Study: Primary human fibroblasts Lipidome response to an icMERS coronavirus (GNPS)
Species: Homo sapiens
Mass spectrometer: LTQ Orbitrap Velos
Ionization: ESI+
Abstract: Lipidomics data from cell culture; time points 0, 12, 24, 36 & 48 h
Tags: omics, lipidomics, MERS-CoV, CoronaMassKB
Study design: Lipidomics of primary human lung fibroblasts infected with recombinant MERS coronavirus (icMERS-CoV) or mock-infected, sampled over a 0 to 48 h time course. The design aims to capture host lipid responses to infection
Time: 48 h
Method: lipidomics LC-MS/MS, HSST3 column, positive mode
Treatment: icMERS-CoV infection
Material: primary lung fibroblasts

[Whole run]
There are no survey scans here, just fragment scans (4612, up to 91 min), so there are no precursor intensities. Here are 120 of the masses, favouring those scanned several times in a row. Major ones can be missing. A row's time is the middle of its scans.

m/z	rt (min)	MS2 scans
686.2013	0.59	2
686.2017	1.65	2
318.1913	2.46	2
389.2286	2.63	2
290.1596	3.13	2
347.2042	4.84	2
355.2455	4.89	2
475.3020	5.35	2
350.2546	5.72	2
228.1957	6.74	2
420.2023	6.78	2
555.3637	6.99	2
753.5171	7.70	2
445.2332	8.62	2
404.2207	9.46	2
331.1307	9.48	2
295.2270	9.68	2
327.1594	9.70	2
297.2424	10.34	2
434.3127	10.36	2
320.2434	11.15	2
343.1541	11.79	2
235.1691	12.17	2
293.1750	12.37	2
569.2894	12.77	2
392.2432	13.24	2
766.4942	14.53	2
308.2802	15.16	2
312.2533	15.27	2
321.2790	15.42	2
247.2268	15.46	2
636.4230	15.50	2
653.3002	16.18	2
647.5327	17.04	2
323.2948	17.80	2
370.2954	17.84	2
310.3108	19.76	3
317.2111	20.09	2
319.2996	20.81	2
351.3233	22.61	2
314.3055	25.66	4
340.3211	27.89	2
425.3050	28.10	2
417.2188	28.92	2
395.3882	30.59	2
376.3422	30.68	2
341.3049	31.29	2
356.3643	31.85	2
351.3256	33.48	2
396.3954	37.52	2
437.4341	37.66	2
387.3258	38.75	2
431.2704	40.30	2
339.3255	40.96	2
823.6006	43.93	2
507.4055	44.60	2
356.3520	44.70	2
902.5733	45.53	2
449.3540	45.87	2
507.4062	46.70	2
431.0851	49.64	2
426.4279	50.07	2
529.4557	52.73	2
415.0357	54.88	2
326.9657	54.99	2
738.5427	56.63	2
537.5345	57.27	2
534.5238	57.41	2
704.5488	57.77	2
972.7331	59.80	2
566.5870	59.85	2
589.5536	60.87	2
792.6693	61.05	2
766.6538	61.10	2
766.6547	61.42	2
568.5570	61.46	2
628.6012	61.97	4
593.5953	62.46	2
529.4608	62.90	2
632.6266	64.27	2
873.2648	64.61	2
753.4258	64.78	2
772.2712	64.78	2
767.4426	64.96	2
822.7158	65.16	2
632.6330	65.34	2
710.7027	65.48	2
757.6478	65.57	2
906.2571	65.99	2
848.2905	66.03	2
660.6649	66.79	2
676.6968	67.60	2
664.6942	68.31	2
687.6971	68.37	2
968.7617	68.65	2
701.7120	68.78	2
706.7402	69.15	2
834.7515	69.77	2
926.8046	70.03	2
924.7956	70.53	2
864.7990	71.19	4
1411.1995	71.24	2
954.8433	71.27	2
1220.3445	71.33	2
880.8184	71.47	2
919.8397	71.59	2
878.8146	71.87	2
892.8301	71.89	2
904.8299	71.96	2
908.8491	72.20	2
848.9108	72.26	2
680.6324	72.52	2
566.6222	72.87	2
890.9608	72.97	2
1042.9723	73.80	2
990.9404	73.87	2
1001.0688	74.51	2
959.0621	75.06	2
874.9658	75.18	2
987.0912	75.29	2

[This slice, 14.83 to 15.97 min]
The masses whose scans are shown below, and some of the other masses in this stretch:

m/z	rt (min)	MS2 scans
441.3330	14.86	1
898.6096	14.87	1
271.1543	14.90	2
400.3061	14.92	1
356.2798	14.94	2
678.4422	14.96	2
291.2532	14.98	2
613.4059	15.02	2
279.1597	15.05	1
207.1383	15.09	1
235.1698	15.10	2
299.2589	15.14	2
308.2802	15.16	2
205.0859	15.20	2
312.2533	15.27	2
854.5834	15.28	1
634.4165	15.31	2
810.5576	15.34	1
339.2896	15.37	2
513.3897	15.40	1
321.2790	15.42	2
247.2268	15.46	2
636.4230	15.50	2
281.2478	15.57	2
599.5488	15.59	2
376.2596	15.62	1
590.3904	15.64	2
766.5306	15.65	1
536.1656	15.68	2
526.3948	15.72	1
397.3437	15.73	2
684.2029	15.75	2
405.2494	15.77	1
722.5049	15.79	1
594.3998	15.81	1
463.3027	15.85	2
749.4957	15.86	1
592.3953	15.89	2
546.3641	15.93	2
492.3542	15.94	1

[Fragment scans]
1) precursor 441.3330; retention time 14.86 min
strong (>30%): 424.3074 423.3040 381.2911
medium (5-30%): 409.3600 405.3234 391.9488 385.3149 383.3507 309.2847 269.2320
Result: Ion formula probably C24H45N2O5+. Another ion of the same compound would help confirm this.

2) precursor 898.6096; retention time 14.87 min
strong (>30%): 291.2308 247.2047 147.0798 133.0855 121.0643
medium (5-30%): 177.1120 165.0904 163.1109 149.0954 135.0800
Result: Tentatively CCCCCCCCCc1ccc(OCCOCCOCCOCCOCCOCCOCCOCCOCCOCCOCCOCCOCCOCCOCCO)cc1 or a related isomer (C45H84O16, [M+NH4]+). Estimated probability 0.51.
Ranked candidates for C45H84O16 [M+NH4]+:
  CCCCCCCCCc1ccc(OCCOCCOCCOCCOCCOCCOCCOCCOCCOCCOCCOCCOCCOCCOCCO)cc1 16%
  CCCCCC(C)(CC)c1ccc(OCCOCCOCCOCCOCCOCCOCCOCCOCCOCCOCCOCCOCCOCCOCCO)cc1 4%
  none of these 80%
Fragment ions:
  m/z 291.2308 C19H31O2+
  m/z 247.2047 C17H27O+
  m/z 177.1120 C8H17O4+
  m/z 165.0904 C10H13O2+
  m/z 163.1109 C11H15O+
  m/z 149.0954 C10H13O+
  m/z 147.0798 C10H11O+
  m/z 135.0800 C9H11O+
  m/z 133.0855 C6H13O3+
  m/z 121.0643 C8H9O+

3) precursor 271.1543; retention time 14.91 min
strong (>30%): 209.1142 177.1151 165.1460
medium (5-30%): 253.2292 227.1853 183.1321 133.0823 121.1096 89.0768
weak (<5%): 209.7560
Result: Ion formula C14H23O5+; adduct and structure open. A better scan would help confirm this. Much of the strong signal is not assigned to this ion.

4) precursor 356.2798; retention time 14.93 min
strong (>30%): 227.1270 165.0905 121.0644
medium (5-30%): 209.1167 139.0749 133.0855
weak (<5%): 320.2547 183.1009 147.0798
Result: Tentatively CC(C)(C)CC(C)(C)c1ccc(OCCOCCOCCO)cc1 or a related isomer (C20H34O4, [M+NH4]+). Estimated probability 0.52. Class: Benzene and substituted derivatives.
Ranked candidates for C20H34O4 [M+NH4]+:
  CC(C)(C)CC(C)(C)c1ccc(OCCOCCOCCO)cc1 47%
  CCCCCC(C)(C)c1ccc(OCCOCCOCCO)cc1 6%
  none of these 47%
Fragment ions:
  m/z 227.1270 C12H19O4+
  m/z 165.0905 C10H13O2+
  m/z 139.0749 C8H11O2+
  m/z 121.0644 C8H9O+

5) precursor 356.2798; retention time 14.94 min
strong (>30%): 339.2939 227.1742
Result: Ion formula probably C20H38NO4+. A better scan would help confirm this. Much of the strong signal is not assigned to this ion.

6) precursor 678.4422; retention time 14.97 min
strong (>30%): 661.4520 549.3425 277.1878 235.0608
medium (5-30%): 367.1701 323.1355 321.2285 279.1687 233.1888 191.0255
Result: Ion formula C34H64NO12+; adduct and structure open. A better scan would help confirm this. Estimated probability 0.97.
Fragment ions:
  m/z 549.3425 C31H49O8+
  m/z 367.1701 C26H23O2+
  m/z 235.0608 C12H11O5+
  m/z 233.1888 C16H25O+

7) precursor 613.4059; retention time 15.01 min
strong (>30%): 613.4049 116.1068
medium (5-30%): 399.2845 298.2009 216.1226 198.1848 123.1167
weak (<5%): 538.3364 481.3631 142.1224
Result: Ion C32H57N2O9+, likely [M+H]+ of C32H56N2O9; structure open. Estimated probability 0.76.
Fragment ions:
  m/z 613.4049 precursor
  m/z 538.3364 C29H48NO8+ (C3H9NO lost)
  m/z 399.2845 C21H39N2O5+
  m/z 298.2009 C16H28NO4+
  m/z 216.1226 C10H18NO4+
  m/z 198.1848 C12H24NO+
  m/z 142.1224 C8H16NO+
  m/z 123.1167 C9H15+
  m/z 116.1068 C6H14NO+

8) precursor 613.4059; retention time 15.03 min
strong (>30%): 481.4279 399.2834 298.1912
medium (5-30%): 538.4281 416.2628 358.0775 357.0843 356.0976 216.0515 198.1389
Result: Ion C32H57N2O9+, likely [M+H]+ of C32H56N2O9; structure open. A better scan would help confirm this. Estimated probability 0.72.
Fragment ions:
  m/z 416.2628 C21H38NO7+
  m/z 399.2834 C21H39N2O5+
  m/z 298.1912 C20H26O2+•
  m/z 216.0515 C11H8N2O3+•
  m/z 198.1389 C15H18+•

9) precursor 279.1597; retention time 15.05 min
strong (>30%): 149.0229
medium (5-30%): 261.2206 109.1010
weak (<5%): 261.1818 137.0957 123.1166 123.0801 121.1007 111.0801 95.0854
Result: Ion C16H23O4+, likely [M+H]+ of C16H22O4; structure open. Estimated probability 0.95. Class: Benzene and substituted derivatives.
Fragment ions:
  m/z 149.0229 C8H5O3+
  m/z 121.1007 C9H13+
  m/z 109.1010 C8H13+

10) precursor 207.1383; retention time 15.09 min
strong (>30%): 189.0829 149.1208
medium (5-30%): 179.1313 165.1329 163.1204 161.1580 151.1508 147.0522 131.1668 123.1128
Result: Ion formula probably C13H19O2+. A better scan would help confirm this. Much of the strong signal is not assigned to this ion.

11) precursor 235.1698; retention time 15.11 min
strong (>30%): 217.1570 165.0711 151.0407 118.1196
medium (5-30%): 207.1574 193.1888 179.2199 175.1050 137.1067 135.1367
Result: Ion formula C15H23O2+; adduct and structure open. A better scan would help confirm this. Much of the strong signal is not assigned to this ion.

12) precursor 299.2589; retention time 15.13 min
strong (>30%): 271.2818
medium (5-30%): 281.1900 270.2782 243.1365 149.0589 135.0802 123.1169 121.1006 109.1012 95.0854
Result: Ion formula probably C18H35O3+. A better scan would help confirm this.

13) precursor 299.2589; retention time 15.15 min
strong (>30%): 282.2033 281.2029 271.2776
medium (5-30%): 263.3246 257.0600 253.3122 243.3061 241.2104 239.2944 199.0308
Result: Ion formula probably C18H35O3+. A better scan would help confirm this. Much of the strong signal is not assigned to this ion.

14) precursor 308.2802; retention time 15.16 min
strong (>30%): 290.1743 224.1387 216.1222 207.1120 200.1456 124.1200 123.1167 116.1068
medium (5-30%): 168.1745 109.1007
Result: No confident match or formula.

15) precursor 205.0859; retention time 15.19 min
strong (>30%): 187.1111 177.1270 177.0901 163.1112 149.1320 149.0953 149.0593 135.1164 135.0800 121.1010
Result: Ion formula C12H13O3+; adduct and structure open.

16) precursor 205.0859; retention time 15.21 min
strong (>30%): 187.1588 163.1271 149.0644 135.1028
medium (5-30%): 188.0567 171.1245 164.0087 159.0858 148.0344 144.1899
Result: Ion formula C12H13O3+; adduct and structure open. A better scan would help confirm this. Much of the strong signal is not assigned to this ion.

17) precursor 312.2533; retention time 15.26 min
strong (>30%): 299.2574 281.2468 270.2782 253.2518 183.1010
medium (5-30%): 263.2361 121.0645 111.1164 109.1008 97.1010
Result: Ion formula probably C18H34NO3+. A better scan would help confirm this. Estimated probability 0.72.
Fragment ions:
  m/z 253.2518 C17H33O+ (CHNO2 lost)
  m/z 183.1010 C10H15O3+
  m/z 121.0645 C8H9O+
  m/z 111.1164 C8H15+
  m/z 109.1008 C8H13+
  m/z 97.1010 C7H13+

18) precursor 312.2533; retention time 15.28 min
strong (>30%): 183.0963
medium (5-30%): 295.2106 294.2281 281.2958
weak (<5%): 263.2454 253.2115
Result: Ion formula probably C18H34NO3+. A better scan would help confirm this. Much of the strong signal is not assigned to this ion.

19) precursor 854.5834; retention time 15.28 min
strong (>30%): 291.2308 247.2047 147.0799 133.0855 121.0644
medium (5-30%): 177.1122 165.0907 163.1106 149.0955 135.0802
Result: Tentatively CCCCCCCCCc1ccc(OCCOCCOCCOCCOCCOCCOCCOCCOCCOCCOCCOCCOCCOCCO)cc1 or a related isomer (C43H80O15, [M+NH4]+). Estimated probability 0.51. Class: Phenol ethers.
Ranked candidates for C43H80O15 [M+NH4]+:
  CCCCCCCCCc1ccc(OCCOCCOCCOCCOCCOCCOCCOCCOCCOCCOCCOCCOCCOCCO)cc1 15%
  CCC(C)CCC(CC)c1ccc(OCCOCCOCCOCCOCCOCCOCCOCCOCCOCCOCCOCCOCCOCCO)cc1 4%
  CCCCCCC(C)(C)c1ccc(OCCOCCOCCOCCOCCOCCOCCOCCOCCOCCOCCOCCOCCOCCO)cc1 3%
  none of these 78%
Fragment ions:
  m/z 291.2308 C19H31O2+
  m/z 247.2047 C17H27O+
  m/z 177.1122 C8H17O4+
  m/z 165.0907 C10H13O2+
  m/z 163.1106 C11H15O+
  m/z 149.0955 C10H13O+
  m/z 147.0799 C10H11O+
  m/z 135.0802 C9H11O+
  m/z 133.0855 C6H13O3+
  m/z 121.0644 C8H9O+

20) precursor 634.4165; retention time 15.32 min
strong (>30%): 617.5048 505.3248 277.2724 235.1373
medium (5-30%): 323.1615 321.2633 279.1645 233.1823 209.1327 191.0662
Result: Ion formula C32H60NO11+; adduct and structure open. A better scan would help confirm this. Much of the strong signal is not assigned to this ion.

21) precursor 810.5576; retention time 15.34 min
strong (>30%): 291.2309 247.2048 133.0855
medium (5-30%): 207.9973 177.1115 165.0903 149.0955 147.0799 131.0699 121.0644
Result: Tentatively CCCCCCCCCc1ccc(OCCOCCOCCOCCOCCOCCOCCOCCOCCOCCOCCOCCOCCO)cc1 or a related isomer (C41H76O14, [M+NH4]+). Estimated probability 0.53.
Ranked candidates for C41H76O14 [M+NH4]+:
  CCCCCCCCCc1ccc(OCCOCCOCCOCCOCCOCCOCCOCCOCCOCCOCCOCCOCCO)cc1 28%
  CCC(C)CCC(CC)c1ccc(OCCOCCOCCOCCOCCOCCOCCOCCOCCOCCOCCOCCOCCO)cc1 6%
  CCCCCCC(C)(C)c1ccc(OCCOCCOCCOCCOCCOCCOCCOCCOCCOCCOCCOCCOCCO)cc1 5%
  CCCCCC(C)(CC)c1ccc(OCCOCCOCCOCCOCCOCCOCCOCCOCCOCCOCCOCCOCCO)cc1 4%
  none of these 57%
Fragment ions:
  m/z 291.2309 C19H31O2+
  m/z 247.2048 C17H27O+
  m/z 177.1115 C8H17O4+
  m/z 165.0903 C10H13O2+
  m/z 149.0955 C10H13O+
  m/z 147.0799 C10H11O+
  m/z 133.0855 C6H13O3+
  m/z 131.0699 C6H11O3+
  m/z 121.0644 C8H9O+

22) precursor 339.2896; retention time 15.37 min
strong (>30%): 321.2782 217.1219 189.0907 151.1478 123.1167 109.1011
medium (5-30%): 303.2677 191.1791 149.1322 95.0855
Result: Ion formula C21H39O3+; adduct and structure open. Estimated probability 0.99.
Fragment ions:
  m/z 321.2782 C21H37O2+ (H2O lost)
  m/z 303.2677 C21H35O+ (2 H2O lost)
  m/z 191.1791 C14H23+
  m/z 151.1478 C11H19+
  m/z 149.1322 C11H17+
  m/z 123.1167 C9H15+
  m/z 109.1011 C8H13+
  m/z 95.0855 C7H11+

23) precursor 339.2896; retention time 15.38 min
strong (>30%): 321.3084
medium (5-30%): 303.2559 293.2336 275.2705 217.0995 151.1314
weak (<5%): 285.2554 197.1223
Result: Ion formula C21H39O3+; adduct and structure open. A better scan would help confirm this. Much of the strong signal is not assigned to this ion.

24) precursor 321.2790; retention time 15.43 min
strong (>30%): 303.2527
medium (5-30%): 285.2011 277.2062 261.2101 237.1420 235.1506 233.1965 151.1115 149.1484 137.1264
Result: Ion formula C21H37O2+; adduct and structure open. A better scan would help confirm this. Much of the strong signal is not assigned to this ion.

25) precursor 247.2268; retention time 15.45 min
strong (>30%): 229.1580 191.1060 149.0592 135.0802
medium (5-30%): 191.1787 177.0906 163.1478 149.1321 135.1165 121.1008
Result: No annotation.

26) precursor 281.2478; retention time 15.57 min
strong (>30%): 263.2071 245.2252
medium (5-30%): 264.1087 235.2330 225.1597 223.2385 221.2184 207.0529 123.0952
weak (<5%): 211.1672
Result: Ion formula C18H33O2+; adduct and structure open. A better scan would help confirm this. Much of the strong signal is not assigned to this ion.

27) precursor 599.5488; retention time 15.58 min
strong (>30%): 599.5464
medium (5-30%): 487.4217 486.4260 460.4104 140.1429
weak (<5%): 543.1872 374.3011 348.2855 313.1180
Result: Ion C35H67N8+, likely [M+H]+ of C35H66N8; structure open. Estimated probability 0.88. Class: Organonitrogen compounds.
Ranked candidates for C35H66N8 [M+H]+:
  CC(C)(C)CC(C)(C)Nc1nc2nc(n1)N(C1CC(C)(C)NC(C)(C)C1)CCCCCCN2C1CC(C)(C)NC(C)(C)C1 25%
  Cc1nc(NC2CCCCC2)nc(N(CCCCCCN(C)C2CC(C)(C)NC(C)(C)C2)C2CC(C)(C)NC(C)(C)C2)n1 6%
  none of these 69%
Fragment ions:
  m/z 599.5464 precursor
  m/z 487.4217 C27H51N8+
  m/z 486.4260 C28H52N7+
  m/z 460.4104 C26H50N7+
  m/z 348.2855 C18H34N7+
  m/z 140.1429 C9H18N+

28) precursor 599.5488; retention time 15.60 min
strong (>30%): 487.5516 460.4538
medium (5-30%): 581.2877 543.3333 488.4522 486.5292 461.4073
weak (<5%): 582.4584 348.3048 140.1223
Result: Ion formula C35H67N8+; adduct and structure open. A better scan would help confirm this.

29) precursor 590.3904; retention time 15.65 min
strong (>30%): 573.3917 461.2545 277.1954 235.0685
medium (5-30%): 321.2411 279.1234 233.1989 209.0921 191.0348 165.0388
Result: Ion formula C30H56NO10+; adduct and structure open. A better scan would help confirm this.

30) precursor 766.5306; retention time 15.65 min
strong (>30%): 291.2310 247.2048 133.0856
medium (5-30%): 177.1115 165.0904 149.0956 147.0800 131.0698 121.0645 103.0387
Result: Tentatively CCCCCCCCCc1ccc(OCCOCCOCCOCCOCCOCCOCCOCCOCCOCCOCCOCCO)cc1 or a related isomer (C39H72O13, [M+NH4]+). Estimated probability 0.53. Class: Phenol ethers.
Ranked candidates for C39H72O13 [M+NH4]+:
  CCCCCCCCCc1ccc(OCCOCCOCCOCCOCCOCCOCCOCCOCCOCCOCCOCCO)cc1 25%
  CCC(C)CCC(CC)c1ccc(OCCOCCOCCOCCOCCOCCOCCOCCOCCOCCOCCOCCO)cc1 4%
  CCCCCCC(C)(C)c1ccc(OCCOCCOCCOCCOCCOCCOCCOCCOCCOCCOCCOCCO)cc1 3%
  none of these 68%
Fragment ions:
  m/z 291.2310 C19H31O2+
  m/z 247.2048 C17H27O+
  m/z 177.1115 C8H17O4+
  m/z 165.0904 C10H13O2+
  m/z 149.0956 C10H13O+
  m/z 147.0800 C10H11O+
  m/z 133.0856 C6H13O3+
  m/z 131.0698 C6H11O3+
  m/z 121.0645 C8H9O+
  m/z 103.0387 C4H7O3+

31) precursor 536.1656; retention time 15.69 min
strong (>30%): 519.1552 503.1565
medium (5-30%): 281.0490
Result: Reads as siloxane background ion. A better scan would help confirm this. Estimated probability 0.93.

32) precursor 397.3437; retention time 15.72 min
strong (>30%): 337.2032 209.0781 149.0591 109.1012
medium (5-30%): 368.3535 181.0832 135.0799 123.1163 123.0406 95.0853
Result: Small ions: 123.1163 C9H15+, 109.1012 C8H13+, 95.0853 C7H11+.

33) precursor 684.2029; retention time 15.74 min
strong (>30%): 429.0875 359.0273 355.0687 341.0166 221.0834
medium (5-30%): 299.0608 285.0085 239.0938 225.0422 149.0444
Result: Reads as siloxane background ion. Estimated probability 0.95.

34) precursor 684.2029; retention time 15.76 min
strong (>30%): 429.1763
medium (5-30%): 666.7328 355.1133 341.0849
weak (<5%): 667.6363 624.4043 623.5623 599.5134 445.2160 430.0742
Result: Reads as siloxane background ion. A better scan would help confirm this. Estimated probability 0.93.

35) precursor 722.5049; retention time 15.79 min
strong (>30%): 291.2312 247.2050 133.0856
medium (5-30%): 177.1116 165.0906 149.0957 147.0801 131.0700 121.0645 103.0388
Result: Tentatively CCCCCCCCCc1ccc(OCCOCCOCCOCCOCCOCCOCCOCCOCCOCCOCCO)cc1 or a related isomer (C37H68O12, [M+NH4]+). Estimated probability 0.53. Class: Phenol ethers.
Ranked candidates for C37H68O12 [M+NH4]+:
  CCCCCCCCCc1ccc(OCCOCCOCCOCCOCCOCCOCCOCCOCCOCCOCCO)cc1 28%
  CCCCCCC(C)(C)c1ccc(OCCOCCOCCOCCOCCOCCOCCOCCOCCOCCOCCO)cc1 5%
  CCC(C)CCC(CC)c1ccc(OCCOCCOCCOCCOCCOCCOCCOCCOCCOCCOCCO)cc1 5%
  CCCCCC(C)(CC)c1ccc(OCCOCCOCCOCCOCCOCCOCCOCCOCCOCCOCCO)cc1 4%
  none of these 58%
Fragment ions:
  m/z 291.2312 C19H31O2+
  m/z 247.2050 C17H27O+
  m/z 177.1116 C8H17O4+
  m/z 165.0906 C10H13O2+
  m/z 149.0957 C10H13O+
  m/z 147.0801 C10H11O+
  m/z 133.0856 C6H13O3+
  m/z 131.0700 C6H11O3+
  m/z 121.0645 C8H9O+
  m/z 103.0388 C4H7O3+

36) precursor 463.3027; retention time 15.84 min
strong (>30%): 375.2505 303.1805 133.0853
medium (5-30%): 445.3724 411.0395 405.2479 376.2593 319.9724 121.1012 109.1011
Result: Ranked ion formulas (unconfirmed): C27H43O6+, score 0.13. Small ions: 121.1012 C9H13+, 109.1011 C8H13+.

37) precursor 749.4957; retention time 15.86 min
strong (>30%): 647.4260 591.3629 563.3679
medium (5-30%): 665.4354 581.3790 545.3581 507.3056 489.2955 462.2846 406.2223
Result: Ranked ion formulas (unconfirmed): C41H69N2O10+, score 0.15.

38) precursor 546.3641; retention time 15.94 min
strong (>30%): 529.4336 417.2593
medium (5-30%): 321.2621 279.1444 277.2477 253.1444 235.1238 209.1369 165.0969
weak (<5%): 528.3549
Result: Ion formula C28H52NO9+; adduct and structure open. A better scan would help confirm this. Much of the strong signal is not assigned to this ion.

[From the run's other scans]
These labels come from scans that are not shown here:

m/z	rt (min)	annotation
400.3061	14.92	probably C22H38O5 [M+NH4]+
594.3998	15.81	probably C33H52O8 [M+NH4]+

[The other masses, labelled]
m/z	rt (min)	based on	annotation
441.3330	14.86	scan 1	tentatively C24H45N2O5+
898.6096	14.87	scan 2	tentatively CCCCCCCCCc1ccc(OCCOCCOCCOCCOCCOCCOCCOCCOCCOCCOCCOCCOCCOCCOCCO)cc1 or an isomer, C45H84O16 [M+NH4]+, usually a lab contaminant
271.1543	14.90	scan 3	probably C14H23O5+ (the spectrum may be mixed)
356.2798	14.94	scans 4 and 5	tentatively CC(C)(C)CC(C)(C)c1ccc(OCCOCCOCCO)cc1 or an isomer, C20H34O4 [M+NH4]+, usually a lab contaminant
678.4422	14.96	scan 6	probably C34H64NO12+, in a PEG-type series, so probably a contaminant
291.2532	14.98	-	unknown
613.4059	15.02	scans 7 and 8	probably C32H56N2O9 [M+H]+
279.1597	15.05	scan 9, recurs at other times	probably C16H22O4 [M+H]+ (perhaps background, or a peak's tail)
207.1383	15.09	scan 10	tentatively C13H19O2+ (the spectrum may be mixed)
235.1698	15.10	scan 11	probably C15H23O2+ (the spectrum may be mixed)
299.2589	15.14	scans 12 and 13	tentatively C18H35O3+
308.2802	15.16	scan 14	unknown
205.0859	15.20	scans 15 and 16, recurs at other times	probably C12H13O3+ (perhaps background, or a peak's tail)
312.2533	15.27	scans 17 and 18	tentatively C18H34NO3+, in a PEG-type series, so probably a contaminant
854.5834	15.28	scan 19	tentatively CCCCCCCCCc1ccc(OCCOCCOCCOCCOCCOCCOCCOCCOCCOCCOCCOCCOCCOCCO)cc1 or an isomer, C43H80O15 [M+NH4]+, usually a lab contaminant
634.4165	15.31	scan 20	probably C32H60NO11+ (the spectrum may be mixed), in a PEG-type series, so probably a contaminant
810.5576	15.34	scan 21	tentatively CCCCCCCCCc1ccc(OCCOCCOCCOCCOCCOCCOCCOCCOCCOCCOCCOCCOCCO)cc1 or an isomer, C41H76O14 [M+NH4]+, usually a lab contaminant
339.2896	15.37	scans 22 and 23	C21H39O3+
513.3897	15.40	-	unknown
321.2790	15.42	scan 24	probably C21H37O2+ (the spectrum may be mixed)
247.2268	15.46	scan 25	unknown
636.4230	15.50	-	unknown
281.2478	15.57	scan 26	probably C18H33O2+ (the spectrum may be mixed)
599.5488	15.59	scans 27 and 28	probably C35H66N8 [M+H]+
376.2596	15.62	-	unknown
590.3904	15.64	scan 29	probably C30H56NO10+, in a PEG-type series, so probably a contaminant
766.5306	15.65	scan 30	tentatively CCCCCCCCCc1ccc(OCCOCCOCCOCCOCCOCCOCCOCCOCCOCCOCCOCCO)cc1 or an isomer, C39H72O13 [M+NH4]+, usually a lab contaminant
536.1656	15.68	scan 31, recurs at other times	probably a siloxane background ion (perhaps background, or a peak's tail)
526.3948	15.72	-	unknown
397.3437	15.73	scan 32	unknown
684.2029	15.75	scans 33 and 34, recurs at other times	probably a siloxane background ion (perhaps background, or a peak's tail)
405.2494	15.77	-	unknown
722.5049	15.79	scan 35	tentatively CCCCCCCCCc1ccc(OCCOCCOCCOCCOCCOCCOCCOCCOCCOCCOCCO)cc1 or an isomer, C37H68O12 [M+NH4]+, usually a lab contaminant
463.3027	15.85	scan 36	unknown
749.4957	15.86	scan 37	unknown
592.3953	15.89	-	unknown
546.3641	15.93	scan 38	probably C28H52NO9+ (the spectrum may be mixed), in a PEG-type series, so probably a contaminant
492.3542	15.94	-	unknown